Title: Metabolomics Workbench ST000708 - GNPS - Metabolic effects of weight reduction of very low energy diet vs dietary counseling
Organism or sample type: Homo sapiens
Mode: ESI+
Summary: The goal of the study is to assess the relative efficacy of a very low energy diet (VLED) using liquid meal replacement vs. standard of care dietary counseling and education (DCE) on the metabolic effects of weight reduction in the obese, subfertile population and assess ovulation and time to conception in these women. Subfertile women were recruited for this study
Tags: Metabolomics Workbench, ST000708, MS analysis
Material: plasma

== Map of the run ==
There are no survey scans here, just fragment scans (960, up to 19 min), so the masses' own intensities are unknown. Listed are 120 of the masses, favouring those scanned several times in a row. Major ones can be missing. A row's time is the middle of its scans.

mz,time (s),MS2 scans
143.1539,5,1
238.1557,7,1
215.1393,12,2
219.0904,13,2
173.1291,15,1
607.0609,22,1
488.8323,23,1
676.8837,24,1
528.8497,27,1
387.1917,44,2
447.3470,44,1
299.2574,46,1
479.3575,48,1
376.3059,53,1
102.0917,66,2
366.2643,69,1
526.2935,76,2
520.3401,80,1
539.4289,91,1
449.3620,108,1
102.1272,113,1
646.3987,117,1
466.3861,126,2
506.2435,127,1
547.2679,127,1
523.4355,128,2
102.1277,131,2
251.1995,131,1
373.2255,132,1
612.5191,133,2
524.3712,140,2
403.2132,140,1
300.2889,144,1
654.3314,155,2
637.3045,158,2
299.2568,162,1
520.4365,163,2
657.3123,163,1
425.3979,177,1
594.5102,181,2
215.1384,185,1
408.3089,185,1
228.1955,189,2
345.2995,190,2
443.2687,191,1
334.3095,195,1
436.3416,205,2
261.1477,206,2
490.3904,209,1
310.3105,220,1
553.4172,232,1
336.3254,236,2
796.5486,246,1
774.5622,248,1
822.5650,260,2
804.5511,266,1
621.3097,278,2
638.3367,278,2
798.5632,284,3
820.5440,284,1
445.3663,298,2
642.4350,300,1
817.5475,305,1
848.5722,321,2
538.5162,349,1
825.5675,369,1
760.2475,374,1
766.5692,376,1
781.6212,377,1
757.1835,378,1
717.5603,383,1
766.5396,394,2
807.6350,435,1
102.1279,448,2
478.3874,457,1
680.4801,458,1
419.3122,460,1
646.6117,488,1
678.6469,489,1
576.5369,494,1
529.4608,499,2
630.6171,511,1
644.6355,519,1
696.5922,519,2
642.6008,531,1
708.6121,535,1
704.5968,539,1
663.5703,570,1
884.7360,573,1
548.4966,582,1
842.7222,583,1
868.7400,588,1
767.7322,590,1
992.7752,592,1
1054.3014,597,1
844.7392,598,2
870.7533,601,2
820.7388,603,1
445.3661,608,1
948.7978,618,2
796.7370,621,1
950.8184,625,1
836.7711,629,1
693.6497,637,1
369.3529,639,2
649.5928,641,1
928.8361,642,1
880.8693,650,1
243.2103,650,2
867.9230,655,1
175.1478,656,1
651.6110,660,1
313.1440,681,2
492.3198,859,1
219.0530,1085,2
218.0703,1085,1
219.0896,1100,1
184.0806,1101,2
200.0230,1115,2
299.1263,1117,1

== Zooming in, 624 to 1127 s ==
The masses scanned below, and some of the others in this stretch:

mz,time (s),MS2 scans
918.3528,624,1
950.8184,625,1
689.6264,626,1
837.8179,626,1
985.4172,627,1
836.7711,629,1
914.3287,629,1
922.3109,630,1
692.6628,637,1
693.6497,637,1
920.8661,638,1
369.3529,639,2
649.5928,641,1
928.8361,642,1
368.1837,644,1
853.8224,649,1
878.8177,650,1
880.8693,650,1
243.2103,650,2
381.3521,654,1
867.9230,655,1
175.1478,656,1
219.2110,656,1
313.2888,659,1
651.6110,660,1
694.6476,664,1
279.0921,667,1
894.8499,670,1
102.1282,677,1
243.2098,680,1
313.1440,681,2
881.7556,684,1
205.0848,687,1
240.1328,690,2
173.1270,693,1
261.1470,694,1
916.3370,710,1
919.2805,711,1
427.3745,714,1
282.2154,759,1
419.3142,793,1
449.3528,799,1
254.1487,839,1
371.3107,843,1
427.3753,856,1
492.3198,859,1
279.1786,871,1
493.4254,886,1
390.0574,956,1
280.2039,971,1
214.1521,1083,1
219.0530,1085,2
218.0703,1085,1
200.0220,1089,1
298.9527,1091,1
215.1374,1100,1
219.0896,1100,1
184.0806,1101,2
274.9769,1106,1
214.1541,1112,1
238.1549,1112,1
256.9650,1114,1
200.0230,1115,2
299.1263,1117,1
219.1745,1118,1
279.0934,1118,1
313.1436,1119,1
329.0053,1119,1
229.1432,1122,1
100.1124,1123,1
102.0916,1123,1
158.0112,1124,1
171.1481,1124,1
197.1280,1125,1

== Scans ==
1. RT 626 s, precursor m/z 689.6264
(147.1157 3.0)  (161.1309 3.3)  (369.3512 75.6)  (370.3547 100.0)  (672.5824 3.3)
Tentative composition C48H81O2+.

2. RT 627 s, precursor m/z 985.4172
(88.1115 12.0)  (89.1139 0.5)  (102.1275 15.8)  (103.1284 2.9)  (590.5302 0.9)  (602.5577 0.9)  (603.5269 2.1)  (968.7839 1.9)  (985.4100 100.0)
Fragments with one fitting formula: 102.1275 C6H16N+, 88.1115 C5H14N+.

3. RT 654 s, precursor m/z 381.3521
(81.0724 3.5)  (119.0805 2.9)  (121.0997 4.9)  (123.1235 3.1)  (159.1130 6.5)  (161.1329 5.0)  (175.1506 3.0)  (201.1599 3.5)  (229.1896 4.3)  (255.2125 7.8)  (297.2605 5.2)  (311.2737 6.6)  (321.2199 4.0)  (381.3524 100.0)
Tentative composition C28H45+.

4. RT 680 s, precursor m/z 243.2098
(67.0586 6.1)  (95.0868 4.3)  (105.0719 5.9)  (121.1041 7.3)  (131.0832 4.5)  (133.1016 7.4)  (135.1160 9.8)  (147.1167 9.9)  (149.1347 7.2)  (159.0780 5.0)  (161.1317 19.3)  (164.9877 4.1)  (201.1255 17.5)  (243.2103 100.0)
Fragments with one fitting formula: 161.1317 C12H17+, 147.1167 C11H15+, 133.1016 C10H13+.

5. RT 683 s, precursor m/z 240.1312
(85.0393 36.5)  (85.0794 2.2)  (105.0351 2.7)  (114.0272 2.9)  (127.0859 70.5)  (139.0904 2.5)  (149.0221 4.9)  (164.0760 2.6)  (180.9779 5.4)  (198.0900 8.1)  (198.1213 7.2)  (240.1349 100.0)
Losses from the precursor: C2H2O to 198.1213. Fragments with one fitting formula: 85.0393 C3H5N2O+.

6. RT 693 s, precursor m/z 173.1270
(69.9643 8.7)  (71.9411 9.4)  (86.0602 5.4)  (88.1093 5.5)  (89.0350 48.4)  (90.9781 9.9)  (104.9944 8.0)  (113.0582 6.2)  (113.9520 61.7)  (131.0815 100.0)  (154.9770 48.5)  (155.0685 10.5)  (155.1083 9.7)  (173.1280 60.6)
Tentative composition C8H17N2O2+. Confidence 0.66.
Fragment ions: 173.1280 C8H17N2O2+ (precursor) | 131.0815 C5H11N2O2+ | 89.0350 C2H5N2O2+ | 86.0602 C4H8NO+
Chance of each structure for C8H16N2O2 [M+H]+: N,N'-di(propan-2-yl)oxamide, CC(C)NC(=O)C(=O)NC(C)C: 0.39 | something else: 0.61

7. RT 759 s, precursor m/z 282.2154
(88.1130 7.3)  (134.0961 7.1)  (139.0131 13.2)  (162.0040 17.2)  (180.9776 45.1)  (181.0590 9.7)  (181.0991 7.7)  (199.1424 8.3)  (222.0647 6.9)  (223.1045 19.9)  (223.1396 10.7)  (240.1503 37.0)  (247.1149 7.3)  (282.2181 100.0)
Fragments with one fitting formula: 134.0961 C9H12N+, 88.1130 C5H14N+.

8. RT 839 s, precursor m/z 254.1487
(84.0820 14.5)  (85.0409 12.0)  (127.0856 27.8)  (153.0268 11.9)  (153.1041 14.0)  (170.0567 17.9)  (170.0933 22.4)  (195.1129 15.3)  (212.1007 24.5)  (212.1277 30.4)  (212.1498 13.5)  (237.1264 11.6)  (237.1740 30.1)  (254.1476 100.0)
Losses from the precursor: C3H6 to 212.1007.

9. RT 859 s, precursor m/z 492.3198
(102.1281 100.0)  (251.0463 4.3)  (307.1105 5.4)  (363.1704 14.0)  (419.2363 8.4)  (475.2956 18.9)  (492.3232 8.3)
Tentative formulas, best first: C26H48NNaO4P+ 0.74; C30H42N3O3+ 0.26. The first would be C26H48NO4P as [M+Na]+. If C26H48NNaO4P+: peaks explained: 475.2956 C26H45NaO4P+, 363.1704 C18H29NaO4P+, 102.1281 C6H16N+.

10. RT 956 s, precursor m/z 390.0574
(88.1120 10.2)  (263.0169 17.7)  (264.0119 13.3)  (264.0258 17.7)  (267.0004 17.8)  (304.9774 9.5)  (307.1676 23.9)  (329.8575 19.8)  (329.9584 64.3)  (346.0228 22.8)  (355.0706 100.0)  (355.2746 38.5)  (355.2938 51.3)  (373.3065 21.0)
Reads as siloxane background ion. A better scan would help confirm this. Confidence 0.93.

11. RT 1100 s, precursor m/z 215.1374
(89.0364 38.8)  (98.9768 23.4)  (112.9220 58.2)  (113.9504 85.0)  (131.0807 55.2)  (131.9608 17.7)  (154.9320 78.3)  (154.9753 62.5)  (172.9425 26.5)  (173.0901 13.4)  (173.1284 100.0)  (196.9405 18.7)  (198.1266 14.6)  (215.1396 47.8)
Losses from the precursor: C3H6 to 173.0901. Fragments with one fitting formula: 131.0807 C5H11N2O2+.

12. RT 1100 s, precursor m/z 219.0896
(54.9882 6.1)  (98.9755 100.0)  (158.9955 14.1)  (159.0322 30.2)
Reads as metal adduct ion. Confidence 0.71.

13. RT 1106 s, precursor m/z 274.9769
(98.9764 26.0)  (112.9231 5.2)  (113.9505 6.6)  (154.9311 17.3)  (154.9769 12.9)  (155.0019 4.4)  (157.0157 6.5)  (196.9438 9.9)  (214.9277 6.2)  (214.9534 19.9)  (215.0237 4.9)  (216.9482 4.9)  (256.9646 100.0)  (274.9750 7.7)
Reads as inorganic or metal-containing ion. Confidence 0.80.

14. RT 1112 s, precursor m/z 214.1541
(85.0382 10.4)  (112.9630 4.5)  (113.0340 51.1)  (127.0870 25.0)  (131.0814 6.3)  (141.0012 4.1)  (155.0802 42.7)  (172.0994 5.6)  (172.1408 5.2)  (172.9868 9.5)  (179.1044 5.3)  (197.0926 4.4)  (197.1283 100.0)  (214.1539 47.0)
Tentative composition C10H20N3O2+. Confidence 0.74.
Fragment ions: 214.1539 C10H20N3O2+ (precursor) | 197.1283 C10H17N2O2+ | 155.0802 C7H11N2O2+ | 131.0814 C5H11N2O2+ | 127.0870 C6H11N2O+ | 113.0340 C4H5N2O2+

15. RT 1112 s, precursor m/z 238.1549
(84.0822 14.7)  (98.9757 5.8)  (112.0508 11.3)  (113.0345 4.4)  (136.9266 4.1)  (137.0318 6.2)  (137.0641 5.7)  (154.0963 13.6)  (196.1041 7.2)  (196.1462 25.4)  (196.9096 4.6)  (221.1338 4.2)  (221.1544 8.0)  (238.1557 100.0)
Tentative composition C12H20N3O2+. Another ion of the same compound would help confirm this.

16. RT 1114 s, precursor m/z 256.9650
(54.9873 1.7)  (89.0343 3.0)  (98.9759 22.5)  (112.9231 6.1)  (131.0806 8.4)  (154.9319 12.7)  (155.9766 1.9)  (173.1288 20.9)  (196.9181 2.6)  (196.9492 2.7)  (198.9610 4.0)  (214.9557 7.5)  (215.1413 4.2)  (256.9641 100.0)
Reads as inorganic or metal-containing ion. Confidence 0.80.

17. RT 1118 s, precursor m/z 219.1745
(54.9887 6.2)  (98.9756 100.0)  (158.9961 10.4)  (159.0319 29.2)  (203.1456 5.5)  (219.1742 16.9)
Tentative composition C15H23O+. The call may need more than this one scan. Much of the strong signal is not assigned to this ion.

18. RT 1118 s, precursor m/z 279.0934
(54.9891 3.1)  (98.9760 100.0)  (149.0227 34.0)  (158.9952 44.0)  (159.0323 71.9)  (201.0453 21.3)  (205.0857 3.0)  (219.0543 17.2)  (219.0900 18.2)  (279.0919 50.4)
Reads as metal adduct ion. Confidence 0.62.

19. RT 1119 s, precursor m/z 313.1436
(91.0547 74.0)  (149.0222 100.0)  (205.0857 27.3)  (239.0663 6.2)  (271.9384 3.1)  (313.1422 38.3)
Likely Benzyl butyl phthalate, CCCCOC(=O)c1ccccc1C(=O)OCc1ccccc1 or a close isomer (C19H20O4, [M+H]+). Confidence 0.81.
Fragment ions: 313.1422 C19H21O4+ (precursor) | 205.0857 C12H13O3+ | 149.0222 C8H5O3+ | 91.0547 C7H7+
Chance of each structure for C19H20O4 [M+H]+: Benzyl butyl phthalate, CCCCOC(=O)c1ccccc1C(=O)OCc1ccccc1: 0.45 | something else: 0.55

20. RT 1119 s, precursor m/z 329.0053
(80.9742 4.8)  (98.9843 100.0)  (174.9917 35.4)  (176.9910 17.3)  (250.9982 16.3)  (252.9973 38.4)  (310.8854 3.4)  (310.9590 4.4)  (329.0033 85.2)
Tentative composition C9H19Cl3O4P+. The selected precursor is its M+2 isotope peak.

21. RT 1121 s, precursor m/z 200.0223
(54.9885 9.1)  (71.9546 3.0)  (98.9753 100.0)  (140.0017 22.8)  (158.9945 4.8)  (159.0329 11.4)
Probably not a sample metabolite as such: calcium adduct ion, CaC6H10NO4+. Confidence 0.80.

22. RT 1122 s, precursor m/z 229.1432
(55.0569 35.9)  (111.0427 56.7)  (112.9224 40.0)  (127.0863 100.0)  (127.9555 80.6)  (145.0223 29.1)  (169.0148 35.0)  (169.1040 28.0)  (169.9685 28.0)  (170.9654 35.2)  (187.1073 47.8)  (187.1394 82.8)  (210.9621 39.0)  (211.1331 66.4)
Tentative composition C12H21O4+. The call may need more than this one scan.

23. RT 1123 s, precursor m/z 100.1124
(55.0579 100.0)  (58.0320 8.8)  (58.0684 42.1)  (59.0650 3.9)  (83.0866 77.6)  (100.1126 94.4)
Composition C6H14N+; not identified further.

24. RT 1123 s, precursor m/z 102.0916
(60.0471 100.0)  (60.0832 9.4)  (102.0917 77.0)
Tentative composition C5H12NO+.

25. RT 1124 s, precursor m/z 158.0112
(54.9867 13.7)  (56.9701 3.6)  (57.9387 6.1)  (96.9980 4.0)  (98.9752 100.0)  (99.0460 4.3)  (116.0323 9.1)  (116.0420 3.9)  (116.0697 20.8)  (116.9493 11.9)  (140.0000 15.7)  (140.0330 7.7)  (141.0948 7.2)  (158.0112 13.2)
Probably not a sample metabolite as such: calcium adduct ion, CaC2H9NO3Na+. Confidence 0.58.

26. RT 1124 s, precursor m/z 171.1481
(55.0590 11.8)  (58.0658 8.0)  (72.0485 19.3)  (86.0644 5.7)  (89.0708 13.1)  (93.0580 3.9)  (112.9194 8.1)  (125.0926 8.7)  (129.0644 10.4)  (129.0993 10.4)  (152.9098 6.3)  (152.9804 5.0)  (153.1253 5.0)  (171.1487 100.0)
Composition C9H19N2O+; not identified further. A better scan would help confirm this.

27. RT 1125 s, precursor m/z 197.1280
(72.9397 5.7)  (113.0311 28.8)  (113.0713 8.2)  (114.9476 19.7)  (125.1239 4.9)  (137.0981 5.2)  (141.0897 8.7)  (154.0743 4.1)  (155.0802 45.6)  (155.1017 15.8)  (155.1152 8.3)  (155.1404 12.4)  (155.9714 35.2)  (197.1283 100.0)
Tentative composition C10H17N2O2+. A better scan would help confirm this.

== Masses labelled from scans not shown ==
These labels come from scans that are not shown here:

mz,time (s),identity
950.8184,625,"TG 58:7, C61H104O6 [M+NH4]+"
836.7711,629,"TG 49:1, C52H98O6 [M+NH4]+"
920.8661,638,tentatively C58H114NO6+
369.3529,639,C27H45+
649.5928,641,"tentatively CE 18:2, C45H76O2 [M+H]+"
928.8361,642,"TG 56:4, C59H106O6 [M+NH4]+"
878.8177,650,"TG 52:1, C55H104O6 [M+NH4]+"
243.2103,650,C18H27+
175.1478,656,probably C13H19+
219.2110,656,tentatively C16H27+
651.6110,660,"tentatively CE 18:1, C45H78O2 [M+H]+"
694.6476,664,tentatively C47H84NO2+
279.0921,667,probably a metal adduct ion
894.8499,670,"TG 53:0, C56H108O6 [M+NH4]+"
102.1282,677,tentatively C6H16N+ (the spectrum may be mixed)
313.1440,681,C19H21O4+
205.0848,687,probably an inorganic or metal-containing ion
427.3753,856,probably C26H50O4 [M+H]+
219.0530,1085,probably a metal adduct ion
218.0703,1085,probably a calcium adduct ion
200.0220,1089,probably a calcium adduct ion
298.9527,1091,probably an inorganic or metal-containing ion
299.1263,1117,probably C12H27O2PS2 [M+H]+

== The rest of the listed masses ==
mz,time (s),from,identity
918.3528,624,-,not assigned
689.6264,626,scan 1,tentatively C48H81O2+
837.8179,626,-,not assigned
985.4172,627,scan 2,not assigned
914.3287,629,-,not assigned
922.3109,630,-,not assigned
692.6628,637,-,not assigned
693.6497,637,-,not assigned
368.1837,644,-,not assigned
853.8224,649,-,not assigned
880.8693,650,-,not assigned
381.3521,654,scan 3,tentatively C28H45+
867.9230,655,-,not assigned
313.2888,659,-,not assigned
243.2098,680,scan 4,not assigned
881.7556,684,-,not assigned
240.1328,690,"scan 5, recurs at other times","not assigned (perhaps background, or a peak's tail)"
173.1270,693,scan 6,tentatively C8H17N2O2+
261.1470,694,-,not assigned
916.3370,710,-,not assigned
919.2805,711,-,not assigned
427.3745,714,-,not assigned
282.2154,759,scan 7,not assigned
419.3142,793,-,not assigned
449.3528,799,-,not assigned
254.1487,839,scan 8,not assigned
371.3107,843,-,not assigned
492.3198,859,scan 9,not assigned
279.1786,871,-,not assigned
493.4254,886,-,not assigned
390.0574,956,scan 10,probably a siloxane background ion
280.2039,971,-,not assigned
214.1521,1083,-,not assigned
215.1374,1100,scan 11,not assigned
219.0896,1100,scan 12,probably a metal adduct ion
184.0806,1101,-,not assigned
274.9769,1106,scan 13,probably an inorganic or metal-containing ion
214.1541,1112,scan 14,tentatively C10H20N3O2+
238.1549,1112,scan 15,tentatively C12H20N3O2+
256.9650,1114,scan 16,probably an inorganic or metal-containing ion
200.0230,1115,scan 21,probably a calcium adduct ion
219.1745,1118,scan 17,tentatively C15H23O+ (the spectrum may be mixed)
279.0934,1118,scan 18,probably a metal adduct ion
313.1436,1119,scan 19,"likely Benzyl butyl phthalate or an isomer, C19H20O4 [M+H]+, usually a lab contaminant"
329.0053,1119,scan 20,perhaps an isotope peak of C9H19Cl3O4P+
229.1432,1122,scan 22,tentatively C12H21O4+
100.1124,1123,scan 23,probably C6H14N+
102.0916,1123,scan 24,tentatively C5H12NO+
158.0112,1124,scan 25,probably a calcium adduct ion
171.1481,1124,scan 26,probably C9H19N2O+
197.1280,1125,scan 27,tentatively C10H17N2O2+